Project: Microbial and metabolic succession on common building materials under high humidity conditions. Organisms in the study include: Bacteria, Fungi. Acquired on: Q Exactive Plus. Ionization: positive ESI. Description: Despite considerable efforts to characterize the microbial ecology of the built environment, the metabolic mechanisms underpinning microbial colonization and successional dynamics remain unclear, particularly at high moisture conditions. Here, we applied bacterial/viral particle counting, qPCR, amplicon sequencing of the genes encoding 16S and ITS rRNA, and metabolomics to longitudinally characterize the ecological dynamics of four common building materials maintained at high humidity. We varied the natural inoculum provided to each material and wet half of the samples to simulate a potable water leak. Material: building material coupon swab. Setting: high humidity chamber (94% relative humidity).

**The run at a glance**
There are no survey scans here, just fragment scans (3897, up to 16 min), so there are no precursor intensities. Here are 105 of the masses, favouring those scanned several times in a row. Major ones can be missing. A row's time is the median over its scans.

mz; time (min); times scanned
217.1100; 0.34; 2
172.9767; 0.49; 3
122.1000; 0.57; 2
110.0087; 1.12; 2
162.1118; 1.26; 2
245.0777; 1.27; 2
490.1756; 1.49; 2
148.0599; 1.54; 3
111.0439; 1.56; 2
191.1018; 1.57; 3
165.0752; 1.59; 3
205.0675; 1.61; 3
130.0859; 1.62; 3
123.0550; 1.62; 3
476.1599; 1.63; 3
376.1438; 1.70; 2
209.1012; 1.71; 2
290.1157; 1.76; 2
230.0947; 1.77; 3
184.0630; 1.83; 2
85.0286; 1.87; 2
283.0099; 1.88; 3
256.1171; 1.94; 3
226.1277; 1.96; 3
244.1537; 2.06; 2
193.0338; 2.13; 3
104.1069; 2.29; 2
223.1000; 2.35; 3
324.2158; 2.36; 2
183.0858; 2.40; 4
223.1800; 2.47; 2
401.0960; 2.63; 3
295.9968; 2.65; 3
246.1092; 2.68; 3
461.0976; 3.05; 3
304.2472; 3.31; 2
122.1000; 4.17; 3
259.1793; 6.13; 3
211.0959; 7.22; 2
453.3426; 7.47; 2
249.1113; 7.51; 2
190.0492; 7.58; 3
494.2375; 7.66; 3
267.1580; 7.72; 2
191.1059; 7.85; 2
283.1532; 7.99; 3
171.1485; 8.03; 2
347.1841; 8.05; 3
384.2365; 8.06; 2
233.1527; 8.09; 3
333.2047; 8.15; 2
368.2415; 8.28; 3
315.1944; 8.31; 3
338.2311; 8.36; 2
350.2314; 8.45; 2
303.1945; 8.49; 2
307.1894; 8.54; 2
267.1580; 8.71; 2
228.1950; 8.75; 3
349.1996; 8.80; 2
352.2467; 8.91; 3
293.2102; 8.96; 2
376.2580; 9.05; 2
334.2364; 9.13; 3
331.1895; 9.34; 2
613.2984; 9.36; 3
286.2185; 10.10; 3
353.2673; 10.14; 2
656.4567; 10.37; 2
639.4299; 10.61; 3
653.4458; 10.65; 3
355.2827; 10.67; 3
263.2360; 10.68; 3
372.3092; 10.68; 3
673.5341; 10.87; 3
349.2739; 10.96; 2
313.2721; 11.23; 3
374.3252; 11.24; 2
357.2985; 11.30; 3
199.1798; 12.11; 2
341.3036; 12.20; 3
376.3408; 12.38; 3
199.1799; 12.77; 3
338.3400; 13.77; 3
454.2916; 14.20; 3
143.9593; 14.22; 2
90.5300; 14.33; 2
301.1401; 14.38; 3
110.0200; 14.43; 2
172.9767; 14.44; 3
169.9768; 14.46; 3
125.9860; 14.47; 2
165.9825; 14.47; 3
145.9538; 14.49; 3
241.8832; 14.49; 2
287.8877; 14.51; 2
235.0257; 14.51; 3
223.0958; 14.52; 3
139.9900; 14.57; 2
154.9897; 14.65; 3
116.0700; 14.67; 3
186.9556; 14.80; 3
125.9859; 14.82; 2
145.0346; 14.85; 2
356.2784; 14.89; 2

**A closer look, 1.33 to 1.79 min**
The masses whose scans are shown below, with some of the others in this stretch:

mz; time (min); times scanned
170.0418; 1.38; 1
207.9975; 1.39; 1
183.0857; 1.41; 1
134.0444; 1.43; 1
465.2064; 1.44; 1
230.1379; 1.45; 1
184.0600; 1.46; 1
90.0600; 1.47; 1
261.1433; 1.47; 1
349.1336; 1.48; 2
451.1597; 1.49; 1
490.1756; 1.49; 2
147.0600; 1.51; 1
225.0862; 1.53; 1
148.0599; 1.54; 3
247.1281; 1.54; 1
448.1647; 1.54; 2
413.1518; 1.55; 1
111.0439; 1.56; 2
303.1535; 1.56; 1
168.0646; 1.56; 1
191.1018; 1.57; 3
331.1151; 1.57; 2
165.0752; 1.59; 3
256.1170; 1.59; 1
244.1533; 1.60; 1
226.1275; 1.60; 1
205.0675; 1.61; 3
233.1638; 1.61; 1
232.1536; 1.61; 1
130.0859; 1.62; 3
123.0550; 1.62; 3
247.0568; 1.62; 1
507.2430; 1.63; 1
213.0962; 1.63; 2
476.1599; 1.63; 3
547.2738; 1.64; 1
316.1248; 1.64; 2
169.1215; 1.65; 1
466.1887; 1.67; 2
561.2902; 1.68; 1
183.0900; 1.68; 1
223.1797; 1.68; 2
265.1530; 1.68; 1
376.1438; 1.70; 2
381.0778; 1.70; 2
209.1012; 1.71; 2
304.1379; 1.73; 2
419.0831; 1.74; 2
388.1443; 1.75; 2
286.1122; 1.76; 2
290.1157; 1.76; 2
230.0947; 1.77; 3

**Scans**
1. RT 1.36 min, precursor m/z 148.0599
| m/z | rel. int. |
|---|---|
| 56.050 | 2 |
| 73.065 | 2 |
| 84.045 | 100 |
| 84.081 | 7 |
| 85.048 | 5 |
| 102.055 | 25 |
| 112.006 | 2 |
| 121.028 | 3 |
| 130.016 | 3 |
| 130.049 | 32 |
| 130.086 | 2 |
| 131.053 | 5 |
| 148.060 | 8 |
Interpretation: [M+H]+, C5H9NO4, NC(CCC(=O)O)C(=O)O, glutamic acid [level 2]

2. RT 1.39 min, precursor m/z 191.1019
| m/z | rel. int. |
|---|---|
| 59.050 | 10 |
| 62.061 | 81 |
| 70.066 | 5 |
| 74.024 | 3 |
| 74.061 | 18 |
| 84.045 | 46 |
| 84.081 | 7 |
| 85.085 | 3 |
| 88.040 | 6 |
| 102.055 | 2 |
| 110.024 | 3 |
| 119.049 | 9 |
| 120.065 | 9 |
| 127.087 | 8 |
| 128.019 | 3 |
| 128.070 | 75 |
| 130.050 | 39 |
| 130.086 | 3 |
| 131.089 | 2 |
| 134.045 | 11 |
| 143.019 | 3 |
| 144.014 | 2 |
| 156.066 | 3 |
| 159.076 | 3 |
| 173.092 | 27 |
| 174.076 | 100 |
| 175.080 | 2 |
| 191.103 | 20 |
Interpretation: Fragments: 174.076 C7H12NO4+, 173.092 C7H13N2O3+, 130.050 C5H8NO3+, 128.070 C6H10NO2+, 84.045 C4H6NO+, 62.061 C2H8NO+. Tentatively n5-(2-hydroxyethyl)-l-glutamine, NC(CCC(=O)NCCO)C(=O)O (C7H14N2O4, [M+H]+). (p = 0.62). Class: Carboxylic acids and derivatives.
Structure candidates for C7H14N2O4 [M+H]+, most likely first:
  n5-(2-hydroxyethyl)-l-glutamine, NC(CCC(=O)NCCO)C(=O)O, p=62%
  2-amino-5-(2-aminoethoxy)-5-oxopentanoic acid, NCCOC(=O)CCC(N)C(=O)O, p=12%
  none of these, p=26%

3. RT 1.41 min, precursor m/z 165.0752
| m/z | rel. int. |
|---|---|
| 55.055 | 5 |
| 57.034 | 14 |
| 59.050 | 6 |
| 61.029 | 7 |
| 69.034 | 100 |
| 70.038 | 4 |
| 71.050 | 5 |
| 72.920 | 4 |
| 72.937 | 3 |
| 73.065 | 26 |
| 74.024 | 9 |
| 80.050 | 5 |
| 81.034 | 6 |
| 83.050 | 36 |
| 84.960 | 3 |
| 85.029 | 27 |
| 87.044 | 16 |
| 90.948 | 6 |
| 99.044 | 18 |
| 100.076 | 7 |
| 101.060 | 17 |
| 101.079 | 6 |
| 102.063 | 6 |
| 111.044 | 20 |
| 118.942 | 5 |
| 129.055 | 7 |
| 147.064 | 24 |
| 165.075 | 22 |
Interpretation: Peaks explained: 85.029 C4H5O2+, 83.050 C5H7O+, 69.034 C4H5O+. The ion is C6H13O5+. (p = 1.00)

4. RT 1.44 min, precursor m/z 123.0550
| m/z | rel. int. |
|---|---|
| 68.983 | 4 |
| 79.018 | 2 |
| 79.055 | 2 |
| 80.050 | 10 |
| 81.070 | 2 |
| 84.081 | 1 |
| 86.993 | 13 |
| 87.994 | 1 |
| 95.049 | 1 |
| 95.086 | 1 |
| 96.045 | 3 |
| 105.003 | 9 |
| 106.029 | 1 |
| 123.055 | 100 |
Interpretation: The ion is C6H7N2O+.

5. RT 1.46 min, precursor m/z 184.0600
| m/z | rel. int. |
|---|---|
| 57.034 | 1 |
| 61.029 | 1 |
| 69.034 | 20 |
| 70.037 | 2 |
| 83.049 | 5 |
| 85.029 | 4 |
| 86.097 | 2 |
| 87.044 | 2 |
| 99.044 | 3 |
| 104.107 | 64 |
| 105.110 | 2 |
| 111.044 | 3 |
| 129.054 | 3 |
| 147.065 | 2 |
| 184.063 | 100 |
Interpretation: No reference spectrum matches. No confident formula. Low-mass fragments fit 111.044 C6H7O2+, 85.029 C4H5O2+, 83.049 C5H7O+, 69.034 C4H5O+.

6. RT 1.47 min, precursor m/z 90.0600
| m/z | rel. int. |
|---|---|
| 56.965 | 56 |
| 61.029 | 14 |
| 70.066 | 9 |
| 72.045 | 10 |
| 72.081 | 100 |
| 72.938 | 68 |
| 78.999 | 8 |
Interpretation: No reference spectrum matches. No confident formula.

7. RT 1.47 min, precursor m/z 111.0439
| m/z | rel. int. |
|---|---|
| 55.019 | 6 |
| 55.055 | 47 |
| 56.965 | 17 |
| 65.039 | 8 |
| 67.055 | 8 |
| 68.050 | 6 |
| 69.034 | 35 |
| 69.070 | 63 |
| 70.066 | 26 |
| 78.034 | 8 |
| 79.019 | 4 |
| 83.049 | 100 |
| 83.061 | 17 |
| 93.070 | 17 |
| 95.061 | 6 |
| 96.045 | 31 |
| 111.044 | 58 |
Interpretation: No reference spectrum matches. No confident formula. Mass differences fit CO to 83.049, C2H2O to 69.034. Low-mass fragments fit 83.049 C5H7O+, 69.034 C4H5O+, 67.055 C5H7+, 65.039 C5H5+, 55.055 C4H7+.

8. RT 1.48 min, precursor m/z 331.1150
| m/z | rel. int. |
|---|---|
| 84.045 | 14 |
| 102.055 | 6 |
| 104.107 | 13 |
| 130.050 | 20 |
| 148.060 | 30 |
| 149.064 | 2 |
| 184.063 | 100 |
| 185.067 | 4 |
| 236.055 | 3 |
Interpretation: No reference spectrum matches. No confident formula. Low-mass fragments fit 130.050 C5H8NO3+, 104.107 C5H14NO+, 102.055 C4H8NO2+, 84.045 C4H6NO+.

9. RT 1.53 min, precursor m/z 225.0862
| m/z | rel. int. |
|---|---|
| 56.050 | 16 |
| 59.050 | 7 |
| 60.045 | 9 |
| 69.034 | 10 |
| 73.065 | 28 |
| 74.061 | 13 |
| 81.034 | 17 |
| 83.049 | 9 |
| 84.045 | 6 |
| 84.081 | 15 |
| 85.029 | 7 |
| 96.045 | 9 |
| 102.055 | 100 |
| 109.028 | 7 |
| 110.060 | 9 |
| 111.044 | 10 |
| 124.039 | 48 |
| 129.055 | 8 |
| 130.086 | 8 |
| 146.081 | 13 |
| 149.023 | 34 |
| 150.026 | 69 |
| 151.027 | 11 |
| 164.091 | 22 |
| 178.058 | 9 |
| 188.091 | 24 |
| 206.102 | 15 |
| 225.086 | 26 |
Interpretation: Fragment formulas: 149.023 C8H5O3+, 124.039 C6H6NO2+, 102.055 C4H8NO2+. The ion is C10H13N2O4+. (p = 1.00) Class: Carboxylic acids and derivatives.

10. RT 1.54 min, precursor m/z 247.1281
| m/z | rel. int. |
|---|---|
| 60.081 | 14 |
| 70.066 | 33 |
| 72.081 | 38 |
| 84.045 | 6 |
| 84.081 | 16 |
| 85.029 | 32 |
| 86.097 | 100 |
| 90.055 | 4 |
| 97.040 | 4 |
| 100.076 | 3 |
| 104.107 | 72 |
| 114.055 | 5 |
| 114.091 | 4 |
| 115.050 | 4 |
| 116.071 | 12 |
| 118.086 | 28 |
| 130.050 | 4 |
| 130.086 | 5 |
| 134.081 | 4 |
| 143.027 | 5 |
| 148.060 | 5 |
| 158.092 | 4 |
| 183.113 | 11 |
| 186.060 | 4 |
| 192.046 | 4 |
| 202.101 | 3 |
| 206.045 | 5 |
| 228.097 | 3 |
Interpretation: Assigned product ions: 118.086 C5H12NO2+, 104.107 C5H14NO+, 86.097 C5H12N+, 85.029 C4H5O2+, 72.081 C4H10N+, 70.066 C4H8N+. Ion C10H19N2O5+, likely [M+H]+ of C10H18N2O5; structure open. (p = 0.97)

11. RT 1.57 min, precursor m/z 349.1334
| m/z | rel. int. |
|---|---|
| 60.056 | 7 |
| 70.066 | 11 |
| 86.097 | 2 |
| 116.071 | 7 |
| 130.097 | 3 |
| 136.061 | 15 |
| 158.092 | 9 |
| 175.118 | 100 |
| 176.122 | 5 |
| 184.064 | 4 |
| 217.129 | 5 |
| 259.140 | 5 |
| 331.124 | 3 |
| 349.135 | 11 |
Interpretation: Assigned ions: 175.118 C6H15N4O2+, 158.092 C6H12N3O2+, 136.061 C4H10NO4+, 70.066 C4H8N+. Ion C12H21N4O8+, likely [M+H]+ of C12H20N4O8; structure open. (p = 0.95). Class: Carboxylic acids and derivatives.
Structure candidates for C12H20N4O8 [M+H]+, most likely first:
  NC(N)=NCCCC(N)C(=O)OC(=O)CC(O)(CC(=O)O)C(=O)O, p=12%
  NC(N)=NCCCC(N)C(=O)OC(CC(=O)O)(CC(=O)O)C(=O)O, p=6%
  N2-(2-Carboxymethyl-2-hydroxysuccinoyl)arginine, COC(=O)C(O)(CC(=O)O)C(=O)NC(CCCNC(=N)N)C(=O)O, p=5%
  none of these, p=77%

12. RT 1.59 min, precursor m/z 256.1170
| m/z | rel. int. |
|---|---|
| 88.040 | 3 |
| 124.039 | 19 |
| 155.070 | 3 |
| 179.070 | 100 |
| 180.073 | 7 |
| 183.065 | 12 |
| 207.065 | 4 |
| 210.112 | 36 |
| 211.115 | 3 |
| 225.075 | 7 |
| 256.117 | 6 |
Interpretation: Fragment formulas: 225.075 C11H13O5+, 210.112 C11H16NO3+, 207.065 C11H11O4+, 183.065 C9H11O4+, 179.070 C10H11O3+, 124.039 C6H6NO2+. Tentatively CNC(Cc1cc(OC)c(O)c(OC)c1)C(=O)O (C12H17NO5, [M+H]+). (p = 0.64). Class: Carboxylic acids and derivatives.
Structure candidates for C12H17NO5 [M+H]+, most likely first:
  CNC(Cc1cc(OC)c(O)c(OC)c1)C(=O)O, p=64%
  none of these, p=36%

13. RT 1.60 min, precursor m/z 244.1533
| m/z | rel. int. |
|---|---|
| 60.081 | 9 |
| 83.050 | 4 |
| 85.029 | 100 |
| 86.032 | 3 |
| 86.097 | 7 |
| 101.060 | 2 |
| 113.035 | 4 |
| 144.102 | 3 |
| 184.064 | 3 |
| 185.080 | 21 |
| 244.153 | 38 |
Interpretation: Assigned ions: 185.080 C9H13O4+, 86.097 C5H12N+, 85.029 C4H5O2+, 60.081 C3H10N+. The ion is C12H22NO4+. (p = 0.95) Class: Fatty Acyls.

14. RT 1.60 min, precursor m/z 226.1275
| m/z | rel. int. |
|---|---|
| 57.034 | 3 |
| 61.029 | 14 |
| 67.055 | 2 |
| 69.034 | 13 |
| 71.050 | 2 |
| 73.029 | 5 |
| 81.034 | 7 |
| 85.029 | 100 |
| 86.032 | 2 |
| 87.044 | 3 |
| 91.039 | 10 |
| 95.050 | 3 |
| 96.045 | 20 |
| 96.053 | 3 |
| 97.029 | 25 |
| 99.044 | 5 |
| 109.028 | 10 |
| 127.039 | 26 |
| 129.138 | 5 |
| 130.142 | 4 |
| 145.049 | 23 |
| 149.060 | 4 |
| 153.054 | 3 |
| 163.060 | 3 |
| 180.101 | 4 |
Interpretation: Fragments: 145.049 C6H9O4+, 127.039 C6H7O3+, 97.029 C5H5O2+, 85.029 C4H5O2+, 69.034 C4H5O+, 61.029 C2H5O2+. The ion is C8H20NO6+. (p = 1.00) Class: Organooxygen compounds.

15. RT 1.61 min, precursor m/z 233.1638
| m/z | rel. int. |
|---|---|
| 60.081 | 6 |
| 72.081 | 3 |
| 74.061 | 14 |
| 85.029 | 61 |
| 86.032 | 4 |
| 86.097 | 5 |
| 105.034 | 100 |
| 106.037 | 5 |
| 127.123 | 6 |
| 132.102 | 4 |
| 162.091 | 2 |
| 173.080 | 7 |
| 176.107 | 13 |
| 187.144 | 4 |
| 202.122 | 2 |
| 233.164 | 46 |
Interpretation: Fragments: 105.034 C7H5O+, 74.061 C3H8NO+. Ion C14H21N2O+, likely [M+H]+ of C14H20N2O; structure open. (p = 0.97) Class: Benzene and substituted derivatives.

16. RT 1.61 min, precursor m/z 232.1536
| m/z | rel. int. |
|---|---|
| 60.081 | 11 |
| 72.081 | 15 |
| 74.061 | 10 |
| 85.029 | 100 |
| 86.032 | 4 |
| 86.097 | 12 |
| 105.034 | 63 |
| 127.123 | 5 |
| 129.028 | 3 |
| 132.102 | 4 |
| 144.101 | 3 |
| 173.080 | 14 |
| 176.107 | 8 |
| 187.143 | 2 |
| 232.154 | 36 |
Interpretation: Peaks explained: 105.034 C7H5O+, 85.029 C4H5O2+. Lipid: CAR 4:0 (C11H21NO4, [M+H]+).

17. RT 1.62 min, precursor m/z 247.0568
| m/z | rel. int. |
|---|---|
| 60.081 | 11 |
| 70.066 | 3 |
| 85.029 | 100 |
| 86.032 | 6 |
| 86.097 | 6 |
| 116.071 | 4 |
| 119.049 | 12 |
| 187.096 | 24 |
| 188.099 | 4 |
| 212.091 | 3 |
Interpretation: Ion C8H16KO6+, likely [M+K]+ of C8H16O6; structure open. (p = 0.91) Class: Organooxygen compounds. Another ion of the same compound would help confirm this.

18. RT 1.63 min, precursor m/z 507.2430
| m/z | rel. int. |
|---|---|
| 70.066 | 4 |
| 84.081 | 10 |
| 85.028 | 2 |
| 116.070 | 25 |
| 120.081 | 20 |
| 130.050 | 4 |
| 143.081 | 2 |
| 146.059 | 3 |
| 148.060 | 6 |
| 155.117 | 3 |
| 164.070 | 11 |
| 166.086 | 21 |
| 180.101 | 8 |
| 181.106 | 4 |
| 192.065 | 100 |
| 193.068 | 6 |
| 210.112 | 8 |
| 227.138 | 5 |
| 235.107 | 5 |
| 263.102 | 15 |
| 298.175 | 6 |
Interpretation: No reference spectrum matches. Tentative formulas, best first: C24H35N4O8+ 0.08. Low-mass fragments fit 120.081 C8H10N+, 116.070 C5H10NO2+, 84.081 C5H10N+. Often a marker: 120.081 (phenylalanine immonium); isomers are possible.

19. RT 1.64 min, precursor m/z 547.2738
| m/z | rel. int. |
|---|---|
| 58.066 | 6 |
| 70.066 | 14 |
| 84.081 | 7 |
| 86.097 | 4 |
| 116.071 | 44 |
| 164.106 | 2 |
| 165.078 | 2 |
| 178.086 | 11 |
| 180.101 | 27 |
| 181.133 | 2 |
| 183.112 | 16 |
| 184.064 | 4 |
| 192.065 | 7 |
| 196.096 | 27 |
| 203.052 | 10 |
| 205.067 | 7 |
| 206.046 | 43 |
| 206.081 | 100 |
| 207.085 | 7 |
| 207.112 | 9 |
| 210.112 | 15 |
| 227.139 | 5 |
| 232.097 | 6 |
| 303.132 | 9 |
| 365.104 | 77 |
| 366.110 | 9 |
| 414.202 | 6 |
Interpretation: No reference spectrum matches. No confident formula. Low-mass fragments fit 116.071 C5H10NO2+, 84.081 C5H10N+, 70.066 C4H8N+, 58.066 C3H8N+.

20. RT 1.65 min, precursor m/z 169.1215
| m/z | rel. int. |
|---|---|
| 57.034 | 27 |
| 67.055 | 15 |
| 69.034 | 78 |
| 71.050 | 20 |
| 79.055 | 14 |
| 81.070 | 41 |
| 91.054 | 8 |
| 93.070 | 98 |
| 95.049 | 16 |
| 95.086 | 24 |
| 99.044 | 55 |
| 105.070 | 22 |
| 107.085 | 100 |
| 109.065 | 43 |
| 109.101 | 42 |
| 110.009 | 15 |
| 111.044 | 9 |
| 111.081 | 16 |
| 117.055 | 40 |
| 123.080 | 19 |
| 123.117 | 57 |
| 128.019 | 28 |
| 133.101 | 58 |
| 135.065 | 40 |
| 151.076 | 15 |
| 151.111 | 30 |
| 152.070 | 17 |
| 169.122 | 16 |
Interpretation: Peaks explained: 107.085 C8H11+, 93.070 C7H9+. The ion is C10H17O2+. (p = 1.00)

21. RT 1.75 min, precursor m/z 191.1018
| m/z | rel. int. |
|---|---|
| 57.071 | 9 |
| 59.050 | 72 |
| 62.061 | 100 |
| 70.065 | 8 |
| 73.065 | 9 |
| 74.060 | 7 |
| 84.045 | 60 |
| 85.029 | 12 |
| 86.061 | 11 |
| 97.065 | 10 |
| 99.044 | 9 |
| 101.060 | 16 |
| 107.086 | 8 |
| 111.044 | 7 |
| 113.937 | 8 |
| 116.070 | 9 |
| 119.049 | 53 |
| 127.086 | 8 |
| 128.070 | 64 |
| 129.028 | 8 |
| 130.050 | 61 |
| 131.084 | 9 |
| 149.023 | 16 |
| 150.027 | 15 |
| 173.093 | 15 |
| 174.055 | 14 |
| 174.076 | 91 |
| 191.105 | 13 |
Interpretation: Assigned ions: 174.076 C7H12NO4+, 128.070 C6H10NO2+, 62.061 C2H8NO+, 59.050 C3H7O+. Ion C7H15N2O4+, likely [M+H]+ of C7H14N2O4; structure open. (p = 0.93). Class: Carboxylic acids and derivatives.
Structure candidates for C7H14N2O4 [M+H]+, most likely first:
  n5-(2-hydroxyethyl)-l-glutamine, NC(CCC(=O)NCCO)C(=O)O, p=7%
  2-amino-5-(2-aminoethoxy)-5-oxopentanoic acid, NCCOC(=O)CCC(N)C(=O)O, p=6%
  none of these, p=87%

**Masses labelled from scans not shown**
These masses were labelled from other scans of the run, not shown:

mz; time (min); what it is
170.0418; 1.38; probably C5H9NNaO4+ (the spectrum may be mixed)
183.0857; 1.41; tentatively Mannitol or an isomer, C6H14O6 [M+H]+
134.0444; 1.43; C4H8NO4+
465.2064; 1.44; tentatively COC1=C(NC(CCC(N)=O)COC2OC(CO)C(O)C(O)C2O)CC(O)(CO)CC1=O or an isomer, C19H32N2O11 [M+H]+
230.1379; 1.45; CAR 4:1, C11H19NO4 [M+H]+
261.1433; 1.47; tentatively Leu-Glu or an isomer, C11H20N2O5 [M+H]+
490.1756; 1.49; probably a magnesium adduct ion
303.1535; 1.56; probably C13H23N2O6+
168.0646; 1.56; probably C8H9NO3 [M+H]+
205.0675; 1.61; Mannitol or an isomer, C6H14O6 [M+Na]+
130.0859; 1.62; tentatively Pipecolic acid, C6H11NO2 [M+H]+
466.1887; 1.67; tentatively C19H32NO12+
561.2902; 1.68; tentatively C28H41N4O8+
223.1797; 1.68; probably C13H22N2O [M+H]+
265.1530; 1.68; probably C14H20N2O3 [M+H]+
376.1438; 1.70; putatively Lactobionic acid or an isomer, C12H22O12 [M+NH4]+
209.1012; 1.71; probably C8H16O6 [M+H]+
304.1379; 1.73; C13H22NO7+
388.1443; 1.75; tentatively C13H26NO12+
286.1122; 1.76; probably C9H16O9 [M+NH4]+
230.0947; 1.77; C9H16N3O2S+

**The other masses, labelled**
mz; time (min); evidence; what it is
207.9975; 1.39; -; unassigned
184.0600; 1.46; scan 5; unassigned
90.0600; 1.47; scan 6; unassigned
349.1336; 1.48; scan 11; probably C12H20N4O8 [M+H]+
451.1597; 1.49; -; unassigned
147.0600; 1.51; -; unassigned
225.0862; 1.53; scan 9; C10H13N2O4+
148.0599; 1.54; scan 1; putatively glutamic acid, C5H9NO4 [M+H]+
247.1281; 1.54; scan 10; probably C10H18N2O5 [M+H]+
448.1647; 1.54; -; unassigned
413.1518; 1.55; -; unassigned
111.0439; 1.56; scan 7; unassigned
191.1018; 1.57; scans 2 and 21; tentatively n5-(2-hydroxyethyl)-l-glutamine, C7H14N2O4 [M+H]+
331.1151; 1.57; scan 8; unassigned
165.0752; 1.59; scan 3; C6H13O5+
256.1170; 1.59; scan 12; tentatively CNC(Cc1cc(OC)c(O)c(OC)c1)C(=O)O, C12H17NO5 [M+H]+
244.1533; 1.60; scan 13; C12H22NO4+
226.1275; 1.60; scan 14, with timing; probably [M+NH4]+ of the molecule that gives 247.0568 (C8H16O6)
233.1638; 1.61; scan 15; probably C14H20N2O [M+H]+
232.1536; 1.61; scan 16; CAR 4:0, C11H21NO4 [M+H]+
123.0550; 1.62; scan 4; probably C6H7N2O+
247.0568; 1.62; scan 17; probably C8H16O6 [M+K]+
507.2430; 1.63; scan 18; unassigned
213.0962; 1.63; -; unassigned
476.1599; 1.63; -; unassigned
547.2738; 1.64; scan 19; unassigned
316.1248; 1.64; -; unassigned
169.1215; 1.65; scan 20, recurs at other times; C10H17O2+ (perhaps background, or a peak's tail)
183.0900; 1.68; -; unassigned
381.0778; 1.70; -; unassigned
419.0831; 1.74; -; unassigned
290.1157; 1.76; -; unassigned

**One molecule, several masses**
- At 1.62 min, 2 masses probably come from one molecule, C8H16O6: 247.0568 [M+K]+ and 226.1275 [M+NH4]+.